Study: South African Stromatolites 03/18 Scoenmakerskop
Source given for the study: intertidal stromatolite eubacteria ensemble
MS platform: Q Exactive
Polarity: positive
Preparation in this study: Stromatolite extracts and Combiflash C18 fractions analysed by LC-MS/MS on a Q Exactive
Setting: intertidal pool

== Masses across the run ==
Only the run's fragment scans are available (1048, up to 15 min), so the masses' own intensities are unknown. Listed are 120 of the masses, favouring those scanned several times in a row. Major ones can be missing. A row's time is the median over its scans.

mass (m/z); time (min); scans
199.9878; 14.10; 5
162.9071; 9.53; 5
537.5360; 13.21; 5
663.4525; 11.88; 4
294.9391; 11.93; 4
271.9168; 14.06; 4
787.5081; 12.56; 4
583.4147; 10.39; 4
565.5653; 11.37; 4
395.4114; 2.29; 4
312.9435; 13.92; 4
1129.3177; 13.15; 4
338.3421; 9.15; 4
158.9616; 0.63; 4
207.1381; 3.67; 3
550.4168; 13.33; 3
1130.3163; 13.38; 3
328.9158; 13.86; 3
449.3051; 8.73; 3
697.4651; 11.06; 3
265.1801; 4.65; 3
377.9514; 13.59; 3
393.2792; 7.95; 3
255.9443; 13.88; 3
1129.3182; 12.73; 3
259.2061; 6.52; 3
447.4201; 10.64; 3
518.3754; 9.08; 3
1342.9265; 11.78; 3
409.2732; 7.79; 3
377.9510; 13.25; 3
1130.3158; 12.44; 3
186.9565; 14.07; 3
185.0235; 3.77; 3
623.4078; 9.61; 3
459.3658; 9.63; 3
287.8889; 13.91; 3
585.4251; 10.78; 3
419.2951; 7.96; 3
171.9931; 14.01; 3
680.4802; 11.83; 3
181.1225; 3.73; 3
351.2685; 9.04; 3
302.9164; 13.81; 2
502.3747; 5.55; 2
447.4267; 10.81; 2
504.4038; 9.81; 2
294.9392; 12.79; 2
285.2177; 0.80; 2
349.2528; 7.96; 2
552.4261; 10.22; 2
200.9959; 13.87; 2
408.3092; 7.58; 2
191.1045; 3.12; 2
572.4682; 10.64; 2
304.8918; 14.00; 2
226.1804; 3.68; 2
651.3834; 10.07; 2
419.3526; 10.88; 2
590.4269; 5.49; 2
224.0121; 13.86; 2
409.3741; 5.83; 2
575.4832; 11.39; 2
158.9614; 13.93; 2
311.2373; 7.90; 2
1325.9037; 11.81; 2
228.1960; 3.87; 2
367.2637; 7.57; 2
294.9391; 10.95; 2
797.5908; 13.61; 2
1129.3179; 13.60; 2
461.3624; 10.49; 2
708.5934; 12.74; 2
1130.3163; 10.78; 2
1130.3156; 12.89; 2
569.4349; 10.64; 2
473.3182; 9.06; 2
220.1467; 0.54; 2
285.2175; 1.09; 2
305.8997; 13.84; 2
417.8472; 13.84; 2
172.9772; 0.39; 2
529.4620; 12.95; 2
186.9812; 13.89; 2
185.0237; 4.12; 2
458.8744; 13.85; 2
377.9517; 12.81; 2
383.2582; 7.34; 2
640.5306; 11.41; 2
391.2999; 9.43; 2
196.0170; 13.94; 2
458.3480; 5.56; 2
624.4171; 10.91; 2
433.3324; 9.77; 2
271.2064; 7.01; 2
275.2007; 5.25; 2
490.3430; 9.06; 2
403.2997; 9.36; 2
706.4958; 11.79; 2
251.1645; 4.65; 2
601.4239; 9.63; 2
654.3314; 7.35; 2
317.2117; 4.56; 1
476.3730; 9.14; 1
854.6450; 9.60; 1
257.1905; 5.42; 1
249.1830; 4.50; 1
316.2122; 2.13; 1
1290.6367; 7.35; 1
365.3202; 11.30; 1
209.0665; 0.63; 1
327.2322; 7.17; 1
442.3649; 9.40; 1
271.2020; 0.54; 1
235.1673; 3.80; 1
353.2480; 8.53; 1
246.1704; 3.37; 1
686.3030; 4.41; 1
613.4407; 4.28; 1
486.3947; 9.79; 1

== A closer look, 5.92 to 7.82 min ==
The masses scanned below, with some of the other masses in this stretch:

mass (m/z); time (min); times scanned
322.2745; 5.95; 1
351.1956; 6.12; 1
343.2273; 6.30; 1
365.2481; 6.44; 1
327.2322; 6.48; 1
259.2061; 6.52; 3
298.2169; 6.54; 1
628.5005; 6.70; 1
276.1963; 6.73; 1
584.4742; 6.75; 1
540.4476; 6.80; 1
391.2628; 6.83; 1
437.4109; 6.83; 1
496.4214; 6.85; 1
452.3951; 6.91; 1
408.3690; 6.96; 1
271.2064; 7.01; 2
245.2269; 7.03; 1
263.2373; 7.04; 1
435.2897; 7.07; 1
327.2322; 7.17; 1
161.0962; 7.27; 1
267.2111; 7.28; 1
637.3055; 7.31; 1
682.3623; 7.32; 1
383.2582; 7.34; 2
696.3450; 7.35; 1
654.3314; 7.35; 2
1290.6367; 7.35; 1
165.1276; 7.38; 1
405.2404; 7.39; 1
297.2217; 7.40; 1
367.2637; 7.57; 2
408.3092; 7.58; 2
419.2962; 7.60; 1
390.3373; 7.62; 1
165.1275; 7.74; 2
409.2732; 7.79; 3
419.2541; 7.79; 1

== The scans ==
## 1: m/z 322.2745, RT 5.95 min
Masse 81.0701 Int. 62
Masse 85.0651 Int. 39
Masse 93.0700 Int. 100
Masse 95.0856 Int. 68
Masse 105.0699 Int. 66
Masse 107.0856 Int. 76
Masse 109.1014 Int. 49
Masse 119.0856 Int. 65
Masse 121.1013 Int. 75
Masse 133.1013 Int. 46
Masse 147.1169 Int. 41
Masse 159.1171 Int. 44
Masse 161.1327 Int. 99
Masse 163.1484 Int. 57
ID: Ion formula C20H36NO2+; adduct and structure open.
Assigned peaks: m/z 163.1484 C12H19+ loss of C8H17NO2; m/z 161.1327 C12H17+ loss of C8H19NO2; m/z 159.1171 C12H15+; m/z 147.1169 C11H15+ loss of C9H21NO2; m/z 133.1013 C10H13+ loss of C10H23NO2; m/z 121.1013 C9H13+; m/z 119.0856 C9H11+; m/z 109.1014 C8H13+; m/z 107.0856 C8H11+; m/z 105.0699 C8H9+; m/z 95.0856 C7H11+; m/z 93.0700 C7H9+; m/z 85.0651 C5H9O+; m/z 81.0701 C6H9+
Chance of each structure: mestanolone, CC12CCC(=O)CC1CCC1C2CCC2(C)C1CCC2(C)O as [M+NH4]+ 8%; rosiptor, C=C1CCC2C(CN)C(C3(C)CCC(O)CC3CO)CCC12C as [M+H]+ 8%; something else 84%

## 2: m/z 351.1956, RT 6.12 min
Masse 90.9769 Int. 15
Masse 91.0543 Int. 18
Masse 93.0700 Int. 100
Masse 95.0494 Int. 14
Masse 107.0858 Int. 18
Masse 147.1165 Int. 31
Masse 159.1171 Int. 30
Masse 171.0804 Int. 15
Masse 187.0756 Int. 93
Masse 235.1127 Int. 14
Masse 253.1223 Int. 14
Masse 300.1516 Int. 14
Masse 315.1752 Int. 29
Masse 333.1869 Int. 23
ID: Ion formula C23H27O3+; adduct and structure open.
Assigned peaks: m/z 333.1869 C23H25O2+ loss of H2O; m/z 315.1752 C23H23O+ loss of 2 H2O; m/z 300.1516 C22H20O+•; m/z 253.1223 C17H17O2+ loss of C6H10O; m/z 235.1127 C17H15O+ loss of C6H12O2; m/z 187.0756 C12H11O2+ loss of C11H16O; m/z 171.0804 C12H11O+ loss of C11H16O2; m/z 159.1171 C12H15+ loss of C11H12O3; m/z 147.1165 C11H15+; m/z 107.0858 C8H11+; m/z 95.0494 C6H7O+; m/z 93.0700 C7H9+; m/z 91.0543 C7H7+

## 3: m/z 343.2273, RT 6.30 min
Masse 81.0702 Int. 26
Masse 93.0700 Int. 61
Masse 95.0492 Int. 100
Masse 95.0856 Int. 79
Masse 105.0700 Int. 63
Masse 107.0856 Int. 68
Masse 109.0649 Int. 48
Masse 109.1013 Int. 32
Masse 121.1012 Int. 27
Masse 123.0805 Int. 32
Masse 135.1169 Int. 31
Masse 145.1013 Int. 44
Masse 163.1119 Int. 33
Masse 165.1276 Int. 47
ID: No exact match. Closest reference: 5-[2-(furan-3-yl)ethyl]-8-hydroxy-5,6,8a-trimethyl-3,4,4a,6,7,8-hexahydronaphthalene-1-carboxylic acid, CC1CC(O)C2(C)C(C(=O)O)=CCCC2C1(C)CCc1ccoc1 ([M+H-H2O]+ 315.1955), shifted by +28.0313 (+C2H4). Ion formula C22H31O3+. The scaffold is a hypothesis.
Assigned peaks: m/z 163.1119 C11H15O+ loss of C11H16O2; m/z 145.1013 C11H13+ loss of C11H18O3; m/z 135.1169 C10H15+; m/z 123.0805 C8H11O+; m/z 121.1012 C9H13+; m/z 109.1013 C8H13+; m/z 109.0649 C7H9O+; m/z 107.0856 C8H11+; m/z 105.0700 C8H9+; m/z 95.0856 C7H11+; m/z 95.0492 C6H7O+; m/z 93.0700 C7H9+; m/z 81.0702 C6H9+

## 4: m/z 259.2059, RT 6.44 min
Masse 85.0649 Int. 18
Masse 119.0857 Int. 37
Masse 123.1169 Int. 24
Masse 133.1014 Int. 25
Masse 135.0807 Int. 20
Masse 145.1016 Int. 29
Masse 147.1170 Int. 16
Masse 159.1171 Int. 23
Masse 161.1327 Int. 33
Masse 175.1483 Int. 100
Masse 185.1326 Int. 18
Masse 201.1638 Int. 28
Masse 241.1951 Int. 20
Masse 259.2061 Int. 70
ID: Ion formula C18H27O+; adduct and structure open. Class: Prenol lipids.
Assigned peaks: m/z 259.2061 C18H27O+ (precursor); m/z 241.1951 C18H25+ loss of H2O; m/z 201.1638 C15H21+ loss of C3H6O; m/z 185.1326 C14H17+ loss of C4H10O; m/z 175.1483 C13H19+ loss of C5H8O; m/z 161.1327 C12H17+ loss of C6H10O; m/z 159.1171 C12H15+ loss of C6H12O; m/z 147.1170 C11H15+ loss of C7H12O; m/z 145.1016 C11H13+ loss of C7H14O; m/z 135.0807 C9H11O+ loss of C9H16; m/z 133.1014 C10H13+ loss of C8H14O; m/z 123.1169 C9H15+ loss of C9H12O; m/z 119.0857 C9H11+ loss of C9H16O; m/z 85.0649 C5H9O+ loss of C13H18

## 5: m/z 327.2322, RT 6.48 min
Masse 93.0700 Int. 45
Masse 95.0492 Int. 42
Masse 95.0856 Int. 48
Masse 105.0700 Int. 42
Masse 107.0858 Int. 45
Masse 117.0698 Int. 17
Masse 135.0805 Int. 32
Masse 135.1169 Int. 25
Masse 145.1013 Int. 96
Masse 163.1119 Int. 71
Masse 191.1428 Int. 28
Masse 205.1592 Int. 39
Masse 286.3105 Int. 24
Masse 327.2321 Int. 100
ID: Ion formula C22H31O2+; adduct and structure open.
Assigned peaks: m/z 327.2321 C22H31O2+ (precursor); m/z 205.1592 C14H21O+ loss of C8H10O; m/z 191.1428 C13H19O+ loss of C9H12O; m/z 163.1119 C11H15O+ loss of C11H16O; m/z 145.1013 C11H13+ loss of C11H18O2; m/z 135.1169 C10H15+ loss of C12H16O2; m/z 135.0805 C9H11O+ loss of C13H20O; m/z 117.0698 C9H9+; m/z 107.0858 C8H11+; m/z 105.0700 C8H9+; m/z 95.0856 C7H11+; m/z 95.0492 C6H7O+; m/z 93.0700 C7H9+

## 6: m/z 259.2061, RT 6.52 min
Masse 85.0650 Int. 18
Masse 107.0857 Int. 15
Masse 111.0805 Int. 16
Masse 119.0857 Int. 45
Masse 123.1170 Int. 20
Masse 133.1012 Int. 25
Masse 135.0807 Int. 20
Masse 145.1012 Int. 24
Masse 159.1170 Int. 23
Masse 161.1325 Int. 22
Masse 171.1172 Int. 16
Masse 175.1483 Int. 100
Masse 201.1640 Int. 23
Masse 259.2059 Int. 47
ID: Ion formula C18H27O+; adduct and structure open.
Assigned peaks: m/z 259.2059 C18H27O+ (precursor); m/z 201.1640 C15H21+ loss of C3H6O; m/z 175.1483 C13H19+ loss of C5H8O; m/z 171.1172 C13H15+ loss of C5H12O; m/z 161.1325 C12H17+ loss of C6H10O; m/z 159.1170 C12H15+ loss of C6H12O; m/z 145.1012 C11H13+ loss of C7H14O; m/z 135.0807 C9H11O+ loss of C9H16; m/z 133.1012 C10H13+ loss of C8H14O; m/z 123.1170 C9H15+ loss of C9H12O; m/z 119.0857 C9H11+ loss of C9H16O; m/z 111.0805 C7H11O+ loss of C11H16; m/z 107.0857 C8H11+ loss of C10H16O; m/z 85.0650 C5H9O+ loss of C13H18

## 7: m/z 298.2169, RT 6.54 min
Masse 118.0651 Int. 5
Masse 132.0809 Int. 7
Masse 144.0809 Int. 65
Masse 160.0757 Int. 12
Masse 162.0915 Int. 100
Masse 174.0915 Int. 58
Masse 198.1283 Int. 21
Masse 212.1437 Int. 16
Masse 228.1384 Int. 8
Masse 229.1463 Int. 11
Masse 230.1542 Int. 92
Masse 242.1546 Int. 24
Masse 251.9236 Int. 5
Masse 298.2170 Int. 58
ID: Likely formula C20H27NO ([M+H]+, ion C20H28NO+).
Assigned peaks: m/z 298.2170 C20H28NO+ (precursor); m/z 242.1546 C16H20NO+ loss of C4H8; m/z 230.1542 C15H20NO+ loss of C5H8; m/z 229.1463 C15H19NO+•; m/z 228.1384 C15H18NO+ loss of C5H10; m/z 212.1437 C15H18N+ loss of C5H10O; m/z 198.1283 C14H16N+ loss of C6H12O; m/z 174.0915 C11H12NO+ loss of C9H16; m/z 162.0915 C10H12NO+ loss of C10H16; m/z 160.0757 C10H10NO+ loss of C10H18; m/z 144.0809 C10H10N+ loss of C10H18O; m/z 132.0809 C9H10N+ loss of C11H18O; m/z 118.0651 C8H8N+ loss of C12H20O

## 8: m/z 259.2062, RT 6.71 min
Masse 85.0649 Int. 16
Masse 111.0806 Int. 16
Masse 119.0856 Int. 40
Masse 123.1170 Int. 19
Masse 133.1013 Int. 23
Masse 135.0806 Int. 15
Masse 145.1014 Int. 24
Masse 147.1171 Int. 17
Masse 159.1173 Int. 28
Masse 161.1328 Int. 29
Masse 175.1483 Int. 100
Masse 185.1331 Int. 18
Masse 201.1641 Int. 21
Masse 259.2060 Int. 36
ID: Ion formula C18H27O+; adduct and structure open.
Assigned peaks: m/z 259.2060 C18H27O+ (precursor); m/z 201.1641 C15H21+ loss of C3H6O; m/z 185.1331 C14H17+ loss of C4H10O; m/z 175.1483 C13H19+ loss of C5H8O; m/z 161.1328 C12H17+ loss of C6H10O; m/z 159.1173 C12H15+ loss of C6H12O; m/z 147.1171 C11H15+ loss of C7H12O; m/z 145.1014 C11H13+ loss of C7H14O; m/z 135.0806 C9H11O+ loss of C9H16; m/z 133.1013 C10H13+ loss of C8H14O; m/z 123.1170 C9H15+ loss of C9H12O; m/z 119.0856 C9H11+ loss of C9H16O; m/z 111.0806 C7H11O+ loss of C11H16; m/z 85.0649 C5H9O+ loss of C13H18

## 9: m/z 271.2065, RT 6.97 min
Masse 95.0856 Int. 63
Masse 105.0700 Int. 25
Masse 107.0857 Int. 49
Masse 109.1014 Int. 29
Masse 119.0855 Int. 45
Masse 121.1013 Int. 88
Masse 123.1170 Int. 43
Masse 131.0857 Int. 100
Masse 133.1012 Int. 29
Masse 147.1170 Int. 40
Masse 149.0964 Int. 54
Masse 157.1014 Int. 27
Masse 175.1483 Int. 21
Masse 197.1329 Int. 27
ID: Ion formula C19H27O+; adduct and structure open.
Assigned peaks: m/z 197.1329 C15H17+ loss of C4H10O; m/z 175.1483 C13H19+ loss of C6H8O; m/z 157.1014 C12H13+ loss of C7H14O; m/z 149.0964 C10H13O+ loss of C9H14; m/z 147.1170 C11H15+ loss of C8H12O; m/z 133.1012 C10H13+ loss of C9H14O; m/z 131.0857 C10H11+ loss of C9H16O; m/z 123.1170 C9H15+ loss of C10H12O; m/z 121.1013 C9H13+ loss of C10H14O; m/z 119.0855 C9H11+ loss of C10H16O; m/z 109.1014 C8H13+ loss of C11H14O; m/z 107.0857 C8H11+ loss of C11H16O; m/z 105.0700 C8H9+ loss of C11H18O; m/z 95.0856 C7H11+ loss of C12H16O

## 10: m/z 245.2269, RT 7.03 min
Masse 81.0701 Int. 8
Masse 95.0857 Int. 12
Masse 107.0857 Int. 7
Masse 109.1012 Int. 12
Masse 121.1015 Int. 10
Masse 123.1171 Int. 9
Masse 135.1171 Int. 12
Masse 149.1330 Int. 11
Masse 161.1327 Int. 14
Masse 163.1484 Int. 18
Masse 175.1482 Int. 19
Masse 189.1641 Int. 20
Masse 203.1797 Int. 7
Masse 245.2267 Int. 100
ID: Ion formula C18H29+; adduct and structure open.
Assigned peaks: m/z 245.2267 C18H29+ (precursor); m/z 203.1797 C15H23+ loss of C3H6; m/z 189.1641 C14H21+ loss of C4H8; m/z 175.1482 C13H19+ loss of C5H10; m/z 163.1484 C12H19+ loss of C6H10; m/z 161.1327 C12H17+ loss of C6H12; m/z 149.1330 C11H17+ loss of C7H12; m/z 135.1171 C10H15+ loss of C8H14; m/z 123.1171 C9H15+ loss of C9H14; m/z 121.1015 C9H13+ loss of C9H16; m/z 109.1012 C8H13+ loss of C10H16; m/z 107.0857 C8H11+ loss of C10H18; m/z 95.0857 C7H11+ loss of C11H18; m/z 81.0701 C6H9+ loss of C12H20

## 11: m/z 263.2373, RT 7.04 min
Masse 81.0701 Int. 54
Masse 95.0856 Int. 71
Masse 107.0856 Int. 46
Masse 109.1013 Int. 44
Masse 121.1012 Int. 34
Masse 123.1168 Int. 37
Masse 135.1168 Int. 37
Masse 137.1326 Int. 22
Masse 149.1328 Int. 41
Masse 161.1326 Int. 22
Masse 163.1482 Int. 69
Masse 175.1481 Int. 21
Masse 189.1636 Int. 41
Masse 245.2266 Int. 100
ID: Tentatively the lipid FA 18:2 (C18H32O2, [M+H-H2O]+).
Assigned peaks: m/z 245.2266 C18H29+ loss of H2O; m/z 189.1636 C14H21+ loss of C4H10O; m/z 175.1481 C13H19+ loss of C5H12O; m/z 163.1482 C12H19+ loss of C6H12O; m/z 161.1326 C12H17+ loss of C6H14O; m/z 149.1328 C11H17+ loss of C7H14O; m/z 137.1326 C10H17+ loss of C8H14O; m/z 135.1168 C10H15+ loss of C8H16O; m/z 123.1168 C9H15+ loss of C9H16O; m/z 121.1012 C9H13+ loss of C9H18O; m/z 109.1013 C8H13+ loss of C10H18O; m/z 107.0856 C8H11+ loss of C10H20O; m/z 95.0856 C7H11+ loss of C11H20O; m/z 81.0701 C6H9+ loss of C12H22O

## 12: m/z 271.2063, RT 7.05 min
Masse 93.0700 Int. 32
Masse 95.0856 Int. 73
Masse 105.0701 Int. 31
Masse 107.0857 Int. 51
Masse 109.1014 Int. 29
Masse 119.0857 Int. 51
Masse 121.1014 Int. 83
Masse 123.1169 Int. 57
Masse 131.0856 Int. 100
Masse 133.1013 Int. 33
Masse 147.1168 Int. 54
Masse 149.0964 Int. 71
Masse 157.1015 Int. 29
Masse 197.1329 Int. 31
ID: Ion formula C19H27O+; adduct and structure open.
Assigned peaks: m/z 197.1329 C15H17+ loss of C4H10O; m/z 157.1015 C12H13+ loss of C7H14O; m/z 149.0964 C10H13O+ loss of C9H14; m/z 147.1168 C11H15+ loss of C8H12O; m/z 133.1013 C10H13+ loss of C9H14O; m/z 131.0856 C10H11+ loss of C9H16O; m/z 123.1169 C9H15+ loss of C10H12O; m/z 121.1014 C9H13+ loss of C10H14O; m/z 119.0857 C9H11+ loss of C10H16O; m/z 109.1014 C8H13+ loss of C11H14O; m/z 107.0857 C8H11+ loss of C11H16O; m/z 105.0701 C8H9+ loss of C11H18O; m/z 95.0856 C7H11+ loss of C12H16O; m/z 93.0700 C7H9+ loss of C12H18O

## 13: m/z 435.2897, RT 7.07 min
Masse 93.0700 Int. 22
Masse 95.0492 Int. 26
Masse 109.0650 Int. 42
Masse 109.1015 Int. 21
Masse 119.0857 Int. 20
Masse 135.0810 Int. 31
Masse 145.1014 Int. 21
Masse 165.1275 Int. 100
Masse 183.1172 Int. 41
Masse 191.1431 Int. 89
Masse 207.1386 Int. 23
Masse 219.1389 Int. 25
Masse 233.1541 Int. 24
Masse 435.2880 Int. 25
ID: Tentative composition C29H39O3+.
Assigned peaks: m/z 435.2880 C29H39O3+ (precursor); m/z 233.1541 C15H21O2+; m/z 219.1389 C14H19O2+; m/z 207.1386 C13H19O2+; m/z 191.1431 C13H19O+; m/z 183.1172 C14H15+; m/z 165.1275 C11H17O+; m/z 145.1014 C11H13+; m/z 135.0810 C9H11O+; m/z 119.0857 C9H11+; m/z 109.1015 C8H13+; m/z 109.0650 C7H9O+; m/z 95.0492 C6H7O+; m/z 93.0700 C7H9+

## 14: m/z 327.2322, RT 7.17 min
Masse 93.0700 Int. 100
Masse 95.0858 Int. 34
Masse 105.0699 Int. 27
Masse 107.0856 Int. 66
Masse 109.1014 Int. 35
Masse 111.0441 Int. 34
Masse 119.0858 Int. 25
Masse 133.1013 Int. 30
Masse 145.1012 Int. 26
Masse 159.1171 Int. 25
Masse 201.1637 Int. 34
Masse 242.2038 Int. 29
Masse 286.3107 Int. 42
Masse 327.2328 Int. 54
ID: Ion formula C22H31O2+; adduct and structure open.
Assigned peaks: m/z 327.2328 C22H31O2+ (precursor); m/z 242.2038 C18H26+•; m/z 201.1637 C15H21+ loss of C7H10O2; m/z 159.1171 C12H15+ loss of C10H16O2; m/z 145.1012 C11H13+ loss of C11H18O2; m/z 133.1013 C10H13+ loss of C12H18O2; m/z 119.0858 C9H11+; m/z 111.0441 C6H7O2+; m/z 109.1014 C8H13+; m/z 107.0856 C8H11+; m/z 105.0699 C8H9+; m/z 95.0858 C7H11+; m/z 93.0700 C7H9+
Chance of each structure for C22H30O2 [M+H]+: CC(=CC=CC(C)=CC(=O)O)C=C1CCCC(C2CC2)=C1C(C)C 17%; something else 83%

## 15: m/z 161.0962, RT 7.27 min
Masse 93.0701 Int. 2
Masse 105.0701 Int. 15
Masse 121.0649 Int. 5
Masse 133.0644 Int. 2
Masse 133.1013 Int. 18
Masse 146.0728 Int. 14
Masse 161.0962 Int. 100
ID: Ion formula C11H13O+; adduct and structure open.
Assigned peaks: m/z 161.0962 C11H13O+ (precursor); m/z 146.0728 C10H10O+•; m/z 133.1013 C10H13+ loss of CO; m/z 133.0644 C9H9O+ loss of C2H4; m/z 121.0649 C8H9O+ loss of C3H4; m/z 105.0701 C8H9+ loss of C3H4O; m/z 93.0701 C7H9+ loss of C4H4O

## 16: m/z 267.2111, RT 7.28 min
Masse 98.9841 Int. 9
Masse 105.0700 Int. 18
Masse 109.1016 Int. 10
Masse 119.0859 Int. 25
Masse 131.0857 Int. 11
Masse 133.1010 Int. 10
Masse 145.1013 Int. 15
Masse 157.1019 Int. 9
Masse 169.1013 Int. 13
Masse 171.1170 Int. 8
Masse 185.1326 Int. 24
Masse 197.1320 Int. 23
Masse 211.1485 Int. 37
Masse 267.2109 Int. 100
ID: Ion formula C20H27+; adduct and structure open.
Assigned peaks: m/z 267.2109 C20H27+ (precursor); m/z 211.1485 C16H19+ loss of C4H8; m/z 197.1320 C15H17+ loss of C5H10; m/z 185.1326 C14H17+ loss of C6H10; m/z 171.1170 C13H15+ loss of C7H12; m/z 169.1013 C13H13+ loss of C7H14; m/z 157.1019 C12H13+ loss of C8H14; m/z 145.1013 C11H13+ loss of C9H14; m/z 133.1010 C10H13+ loss of C10H14; m/z 131.0857 C10H11+ loss of C10H16; m/z 119.0859 C9H11+ loss of C11H16; m/z 109.1016 C8H13+ loss of C12H14; m/z 105.0700 C8H9+ loss of C12H18

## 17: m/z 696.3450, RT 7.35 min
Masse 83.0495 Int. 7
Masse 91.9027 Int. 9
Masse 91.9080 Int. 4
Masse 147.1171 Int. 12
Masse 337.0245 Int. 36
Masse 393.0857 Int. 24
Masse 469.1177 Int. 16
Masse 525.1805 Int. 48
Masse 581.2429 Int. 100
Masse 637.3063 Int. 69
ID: Fragments with one fitting formula: 147.1171 C11H15+, 83.0495 C5H7O+.

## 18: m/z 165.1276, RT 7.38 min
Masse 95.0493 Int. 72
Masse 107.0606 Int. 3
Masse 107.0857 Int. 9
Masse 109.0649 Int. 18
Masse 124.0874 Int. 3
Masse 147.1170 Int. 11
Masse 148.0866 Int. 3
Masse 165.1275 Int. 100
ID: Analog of Cashmeran (CC1C(C)(C)C2=C(C(=O)CCC2)C1(C)C); mass difference -42.0470, -C3H6. So [M+H]+ of C11H16O. Treat the relationship as a lead only.
Assigned peaks: m/z 165.1275 C11H17O+ (precursor); m/z 147.1170 C11H15+ loss of H2O; m/z 109.0649 C7H9O+ loss of C4H8; m/z 107.0857 C8H11+ loss of C3H6O; m/z 95.0493 C6H7O+ loss of C5H10

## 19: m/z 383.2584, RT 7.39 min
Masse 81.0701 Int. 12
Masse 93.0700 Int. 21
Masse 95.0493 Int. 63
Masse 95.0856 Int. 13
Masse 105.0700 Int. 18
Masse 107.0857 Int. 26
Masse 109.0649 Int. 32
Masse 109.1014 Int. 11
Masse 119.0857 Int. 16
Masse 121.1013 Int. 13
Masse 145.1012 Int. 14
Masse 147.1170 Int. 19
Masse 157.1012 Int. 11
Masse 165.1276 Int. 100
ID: Ion formula C25H35O3+; adduct and structure open.
Assigned peaks: m/z 165.1276 C11H17O+; m/z 157.1012 C12H13+; m/z 147.1170 C11H15+; m/z 145.1012 C11H13+; m/z 121.1013 C9H13+; m/z 119.0857 C9H11+; m/z 109.1014 C8H13+; m/z 109.0649 C7H9O+; m/z 107.0857 C8H11+; m/z 105.0700 C8H9+; m/z 95.0856 C7H11+; m/z 95.0493 C6H7O+; m/z 93.0700 C7H9+; m/z 81.0701 C6H9+

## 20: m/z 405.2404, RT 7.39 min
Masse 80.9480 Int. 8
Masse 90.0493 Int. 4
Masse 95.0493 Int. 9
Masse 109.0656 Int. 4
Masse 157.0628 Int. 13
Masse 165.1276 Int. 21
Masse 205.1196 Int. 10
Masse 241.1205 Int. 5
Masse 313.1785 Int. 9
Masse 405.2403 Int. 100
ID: Tentative composition C25H34NaO3+. This ion alone may not settle the call.
Assigned peaks: m/z 405.2403 C25H34NaO3+ (precursor); m/z 313.1785 C18H26NaO3+ loss of C7H8; m/z 241.1205 C14H18NaO2+ loss of C11H16O; m/z 205.1196 C11H18NaO2+; m/z 165.1276 C11H17O+; m/z 157.0628 C9H10NaO+; m/z 109.0656 C7H9O+; m/z 95.0493 C6H7O+

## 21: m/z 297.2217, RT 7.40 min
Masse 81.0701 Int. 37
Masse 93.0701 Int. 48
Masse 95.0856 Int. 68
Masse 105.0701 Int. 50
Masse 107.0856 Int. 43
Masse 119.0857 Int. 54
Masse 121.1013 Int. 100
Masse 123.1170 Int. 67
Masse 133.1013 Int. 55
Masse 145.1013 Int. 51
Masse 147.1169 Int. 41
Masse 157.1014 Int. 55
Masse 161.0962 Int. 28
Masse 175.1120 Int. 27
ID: Ion formula C21H29O+; adduct and structure open.
Assigned peaks: m/z 175.1120 C12H15O+ loss of C9H14; m/z 161.0962 C11H13O+ loss of C10H16; m/z 157.1014 C12H13+ loss of C9H16O; m/z 147.1169 C11H15+ loss of C10H14O; m/z 145.1013 C11H13+ loss of C10H16O; m/z 133.1013 C10H13+ loss of C11H16O; m/z 123.1170 C9H15+ loss of C12H14O; m/z 121.1013 C9H13+ loss of C12H16O; m/z 119.0857 C9H11+ loss of C12H18O; m/z 107.0856 C8H11+ loss of C13H18O; m/z 105.0701 C8H9+ loss of C13H20O; m/z 95.0856 C7H11+; m/z 93.0701 C7H9+; m/z 81.0701 C6H9+

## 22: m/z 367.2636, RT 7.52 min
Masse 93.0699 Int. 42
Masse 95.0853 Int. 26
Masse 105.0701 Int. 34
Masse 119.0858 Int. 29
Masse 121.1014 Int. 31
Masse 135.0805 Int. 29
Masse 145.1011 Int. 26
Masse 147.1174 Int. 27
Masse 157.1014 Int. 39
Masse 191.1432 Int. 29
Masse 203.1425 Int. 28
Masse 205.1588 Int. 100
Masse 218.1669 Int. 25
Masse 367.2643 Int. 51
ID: Ion formula C25H35O2+; adduct and structure open.
Assigned peaks: m/z 367.2643 C25H35O2+ (precursor); m/z 218.1669 C15H22O+•; m/z 205.1588 C14H21O+ loss of C11H14O; m/z 203.1425 C14H19O+ loss of C11H16O; m/z 191.1432 C13H19O+ loss of C12H16O; m/z 157.1014 C12H13+; m/z 147.1174 C11H15+; m/z 145.1011 C11H13+; m/z 135.0805 C9H11O+; m/z 121.1014 C9H13+; m/z 119.0858 C9H11+; m/z 105.0701 C8H9+; m/z 95.0853 C7H11+; m/z 93.0699 C7H9+

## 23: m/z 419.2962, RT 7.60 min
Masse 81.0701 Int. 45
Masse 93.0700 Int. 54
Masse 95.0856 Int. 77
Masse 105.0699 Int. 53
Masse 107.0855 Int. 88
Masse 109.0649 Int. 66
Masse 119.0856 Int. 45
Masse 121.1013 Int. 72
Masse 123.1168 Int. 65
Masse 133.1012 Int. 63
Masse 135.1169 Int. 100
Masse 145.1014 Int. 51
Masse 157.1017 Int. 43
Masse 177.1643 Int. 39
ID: Ion formula C29H39O2+; adduct and structure open.
Assigned peaks: m/z 177.1643 C13H21+; m/z 157.1017 C12H13+; m/z 145.1014 C11H13+; m/z 135.1169 C10H15+; m/z 133.1012 C10H13+; m/z 123.1168 C9H15+; m/z 121.1013 C9H13+; m/z 119.0856 C9H11+; m/z 109.0649 C7H9O+; m/z 107.0855 C8H11+; m/z 105.0699 C8H9+; m/z 95.0856 C7H11+; m/z 93.0700 C7H9+; m/z 81.0701 C6H9+

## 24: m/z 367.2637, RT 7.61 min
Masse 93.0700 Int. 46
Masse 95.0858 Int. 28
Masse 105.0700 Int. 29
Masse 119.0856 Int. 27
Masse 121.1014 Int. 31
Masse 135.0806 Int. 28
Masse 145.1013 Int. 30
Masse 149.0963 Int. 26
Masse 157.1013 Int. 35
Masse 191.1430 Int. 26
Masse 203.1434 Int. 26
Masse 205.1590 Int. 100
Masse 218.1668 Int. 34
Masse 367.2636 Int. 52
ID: Ion formula C25H35O2+; adduct and structure open.
Assigned peaks: m/z 367.2636 C25H35O2+ (precursor); m/z 218.1668 C15H22O+•; m/z 205.1590 C14H21O+ loss of C11H14O; m/z 203.1434 C14H19O+ loss of C11H16O; m/z 191.1430 C13H19O+ loss of C12H16O; m/z 157.1013 C12H13+; m/z 149.0963 C10H13O+; m/z 145.1013 C11H13+; m/z 135.0806 C9H11O+; m/z 121.1014 C9H13+; m/z 119.0856 C9H11+; m/z 105.0700 C8H9+; m/z 95.0858 C7H11+; m/z 93.0700 C7H9+
Chance of each structure: CC(C=O)=CC=CC=C(C)C=CC=C(C)C=CC1(O)C(C)(C)CCCC1(C)O as [M+H-H2O]+ 20%; CC(C=O)=CC=CC=C(C)C=CC=C(C)C1C=C2C(C)(C)CCCC2(C)O1 as [M+H]+ 8%; 3-hydroxy-12'-apo-beta-carotenal, CC(C=O)=CC=CC=C(C)C=CC=C(C)C=CC1=C(C)CC(O)CC1(C)C as [M+H]+ 3%; something else 69%

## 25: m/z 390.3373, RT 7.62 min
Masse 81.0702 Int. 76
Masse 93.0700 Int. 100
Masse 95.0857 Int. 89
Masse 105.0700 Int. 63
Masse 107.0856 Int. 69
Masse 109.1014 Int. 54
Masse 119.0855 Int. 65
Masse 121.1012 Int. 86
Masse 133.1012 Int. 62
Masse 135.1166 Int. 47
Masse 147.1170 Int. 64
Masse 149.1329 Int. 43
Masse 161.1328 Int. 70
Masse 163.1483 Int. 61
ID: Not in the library, but it fragments like rosiptor (C=C1CCC2C(CN)C(C3(C)CCC(O)CC3CO)CCC12C) offset by +68.0626 = +C5H8. Formula C25H43NO2, [M+H]+. Treat the relationship as a lead only.
Assigned peaks: m/z 163.1483 C12H19+; m/z 161.1328 C12H17+; m/z 149.1329 C11H17+; m/z 147.1170 C11H15+; m/z 135.1166 C10H15+; m/z 133.1012 C10H13+; m/z 121.1012 C9H13+; m/z 119.0855 C9H11+; m/z 109.1014 C8H13+; m/z 107.0856 C8H11+; m/z 105.0700 C8H9+; m/z 95.0857 C7H11+; m/z 93.0700 C7H9+; m/z 81.0702 C6H9+

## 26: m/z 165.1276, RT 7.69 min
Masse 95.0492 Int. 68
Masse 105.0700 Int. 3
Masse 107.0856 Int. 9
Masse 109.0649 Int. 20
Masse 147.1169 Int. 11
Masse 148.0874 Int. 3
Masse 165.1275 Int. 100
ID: Ion formula C11H17O+; adduct and structure open.
Assigned peaks: m/z 165.1275 C11H17O+ (precursor); m/z 147.1169 C11H15+ loss of H2O; m/z 109.0649 C7H9O+ loss of C4H8; m/z 107.0856 C8H11+ loss of C3H6O; m/z 105.0700 C8H9+ loss of C3H8O; m/z 95.0492 C6H7O+ loss of C5H10

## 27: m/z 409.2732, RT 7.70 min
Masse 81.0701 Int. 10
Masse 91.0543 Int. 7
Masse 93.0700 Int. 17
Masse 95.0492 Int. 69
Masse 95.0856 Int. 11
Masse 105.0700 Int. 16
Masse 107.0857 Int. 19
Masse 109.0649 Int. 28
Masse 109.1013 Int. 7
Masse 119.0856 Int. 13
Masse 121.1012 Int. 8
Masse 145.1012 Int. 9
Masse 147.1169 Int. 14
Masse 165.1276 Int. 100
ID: Tentative composition C27H37O3+.
Assigned peaks: m/z 165.1276 C11H17O+; m/z 147.1169 C11H15+; m/z 145.1012 C11H13+; m/z 121.1012 C9H13+; m/z 119.0856 C9H11+; m/z 109.1013 C8H13+; m/z 109.0649 C7H9O+; m/z 107.0857 C8H11+; m/z 105.0700 C8H9+; m/z 95.0856 C7H11+; m/z 95.0492 C6H7O+; m/z 93.0700 C7H9+; m/z 91.0543 C7H7+; m/z 81.0701 C6H9+

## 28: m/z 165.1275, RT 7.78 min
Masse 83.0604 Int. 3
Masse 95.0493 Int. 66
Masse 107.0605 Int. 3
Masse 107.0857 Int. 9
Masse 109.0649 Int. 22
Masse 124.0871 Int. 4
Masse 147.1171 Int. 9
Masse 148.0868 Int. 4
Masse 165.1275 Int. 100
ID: Ion formula C11H17O+; adduct and structure open.
Assigned peaks: m/z 165.1275 C11H17O+ (precursor); m/z 147.1171 C11H15+ loss of H2O; m/z 109.0649 C7H9O+ loss of C4H8; m/z 107.0857 C8H11+ loss of C3H6O; m/z 95.0493 C6H7O+ loss of C5H10

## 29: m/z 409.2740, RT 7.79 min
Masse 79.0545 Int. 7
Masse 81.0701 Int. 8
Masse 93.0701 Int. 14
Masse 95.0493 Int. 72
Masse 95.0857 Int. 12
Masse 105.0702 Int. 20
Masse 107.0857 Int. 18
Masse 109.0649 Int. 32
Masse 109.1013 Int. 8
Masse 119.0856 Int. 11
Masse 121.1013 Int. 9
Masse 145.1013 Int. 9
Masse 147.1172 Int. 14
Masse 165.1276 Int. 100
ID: Tentative composition C27H37O3+.
Assigned peaks: m/z 165.1276 C11H17O+; m/z 147.1172 C11H15+; m/z 145.1013 C11H13+; m/z 121.1013 C9H13+; m/z 119.0856 C9H11+; m/z 109.1013 C8H13+; m/z 109.0649 C7H9O+; m/z 107.0857 C8H11+; m/z 105.0702 C8H9+; m/z 95.0857 C7H11+; m/z 95.0493 C6H7O+; m/z 93.0701 C7H9+; m/z 81.0701 C6H9+; m/z 79.0545 C6H7+

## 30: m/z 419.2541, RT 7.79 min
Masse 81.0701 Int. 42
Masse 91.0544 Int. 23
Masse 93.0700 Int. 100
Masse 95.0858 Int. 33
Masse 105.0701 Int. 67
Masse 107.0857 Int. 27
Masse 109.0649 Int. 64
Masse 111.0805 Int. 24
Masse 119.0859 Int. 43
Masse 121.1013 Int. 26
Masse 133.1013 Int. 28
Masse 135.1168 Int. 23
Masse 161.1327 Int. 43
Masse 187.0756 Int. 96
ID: Fragments with one fitting formula: 161.1327 C12H17+, 135.1168 C10H15+, 133.1013 C10H13+, 121.1013 C9H13+, 119.0859 C9H11+, 111.0805 C7H11O+, 109.0649 C7H9O+, 107.0857 C8H11+, 105.0701 C8H9+, 95.0858 C7H11+, 93.0700 C7H9+, 91.0544 C7H7+, 81.0701 C6H9+. Commonly read as 91.0544 (benzyl or tropylium), though other structures fit. Formula candidates: C19H41NaO6P+ 0.16. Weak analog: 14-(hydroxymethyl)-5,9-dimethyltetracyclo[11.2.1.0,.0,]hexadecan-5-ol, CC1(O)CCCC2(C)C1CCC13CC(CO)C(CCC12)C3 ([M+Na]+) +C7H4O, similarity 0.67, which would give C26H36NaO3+.

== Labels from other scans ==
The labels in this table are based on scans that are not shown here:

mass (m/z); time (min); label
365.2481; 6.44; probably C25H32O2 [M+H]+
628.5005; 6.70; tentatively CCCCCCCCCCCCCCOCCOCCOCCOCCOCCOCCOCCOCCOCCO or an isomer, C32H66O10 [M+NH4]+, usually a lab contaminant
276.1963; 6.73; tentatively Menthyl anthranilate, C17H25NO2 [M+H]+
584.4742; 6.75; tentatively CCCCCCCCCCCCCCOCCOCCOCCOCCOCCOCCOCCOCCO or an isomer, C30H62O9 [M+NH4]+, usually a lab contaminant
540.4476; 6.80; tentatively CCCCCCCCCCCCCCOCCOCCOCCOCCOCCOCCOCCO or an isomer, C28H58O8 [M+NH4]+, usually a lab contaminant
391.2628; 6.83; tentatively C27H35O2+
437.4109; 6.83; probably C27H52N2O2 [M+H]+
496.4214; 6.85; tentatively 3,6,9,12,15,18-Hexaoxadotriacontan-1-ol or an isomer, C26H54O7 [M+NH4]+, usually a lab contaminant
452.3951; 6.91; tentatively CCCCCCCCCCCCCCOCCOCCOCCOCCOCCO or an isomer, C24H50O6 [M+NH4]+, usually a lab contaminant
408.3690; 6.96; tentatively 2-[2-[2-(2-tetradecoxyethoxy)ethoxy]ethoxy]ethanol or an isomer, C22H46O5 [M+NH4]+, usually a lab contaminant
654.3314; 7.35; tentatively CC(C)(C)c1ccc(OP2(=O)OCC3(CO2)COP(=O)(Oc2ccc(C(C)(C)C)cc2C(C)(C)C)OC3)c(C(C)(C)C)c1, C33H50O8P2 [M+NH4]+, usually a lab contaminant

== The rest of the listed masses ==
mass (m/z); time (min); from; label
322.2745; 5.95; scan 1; C20H36NO2+
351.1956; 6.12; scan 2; C23H27O3+
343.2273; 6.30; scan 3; C22H31O3+
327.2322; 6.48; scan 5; C22H31O2+
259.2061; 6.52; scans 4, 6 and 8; C18H27O+
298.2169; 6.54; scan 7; probably C20H27NO [M+H]+
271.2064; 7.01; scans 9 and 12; C19H27O+
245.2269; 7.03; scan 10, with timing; probably [M+H-2H2O]+ of the molecule that gives 263.2373 (tentatively FA 18:2)
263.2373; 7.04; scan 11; tentatively FA 18:2, C18H32O2 [M+H-H2O]+
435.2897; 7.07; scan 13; tentatively C29H39O3+
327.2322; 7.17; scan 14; C22H31O2+
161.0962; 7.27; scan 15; C11H13O+
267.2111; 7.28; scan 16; C20H27+
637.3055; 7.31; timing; probably [M+H]+ of the molecule that gives 654.3314 (C33H50O8P2), usually a lab contaminant
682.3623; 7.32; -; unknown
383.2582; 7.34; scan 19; C25H35O3+
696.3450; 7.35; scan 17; unknown
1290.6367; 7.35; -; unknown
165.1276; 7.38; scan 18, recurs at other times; probably C11H16O [M+H]+ (perhaps background, or a peak's tail)
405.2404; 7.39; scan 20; tentatively C25H34NaO3+
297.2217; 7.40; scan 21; C21H29O+
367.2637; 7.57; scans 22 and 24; C25H35O2+
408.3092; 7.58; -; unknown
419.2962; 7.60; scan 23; C29H39O2+
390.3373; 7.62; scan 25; probably C25H43NO2 [M+H]+
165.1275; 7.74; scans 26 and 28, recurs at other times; C11H17O+ (perhaps background, or a peak's tail)
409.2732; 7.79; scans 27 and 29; tentatively C27H37O3+
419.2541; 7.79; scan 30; unknown

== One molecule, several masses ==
- At 7.04 min, 2 masses probably come from one molecule, tentatively FA 18:2 (C18H32O2): 263.2373 [M+H-H2O]+ and 245.2269 [M+H-2H2O]+.
- At 7.35 min, 2 masses probably come from one molecule, tentatively CC(C)(C)c1ccc(OP2(=O)OCC3(CO2)COP(=O)(Oc2ccc(C(C)(C)C)cc2C(C)(C)C)OC3)c(C(C)(C)C)c1 (C33H50O8P2), usually a lab contaminant: 654.3314 [M+NH4]+ and 637.3055 [M+H]+.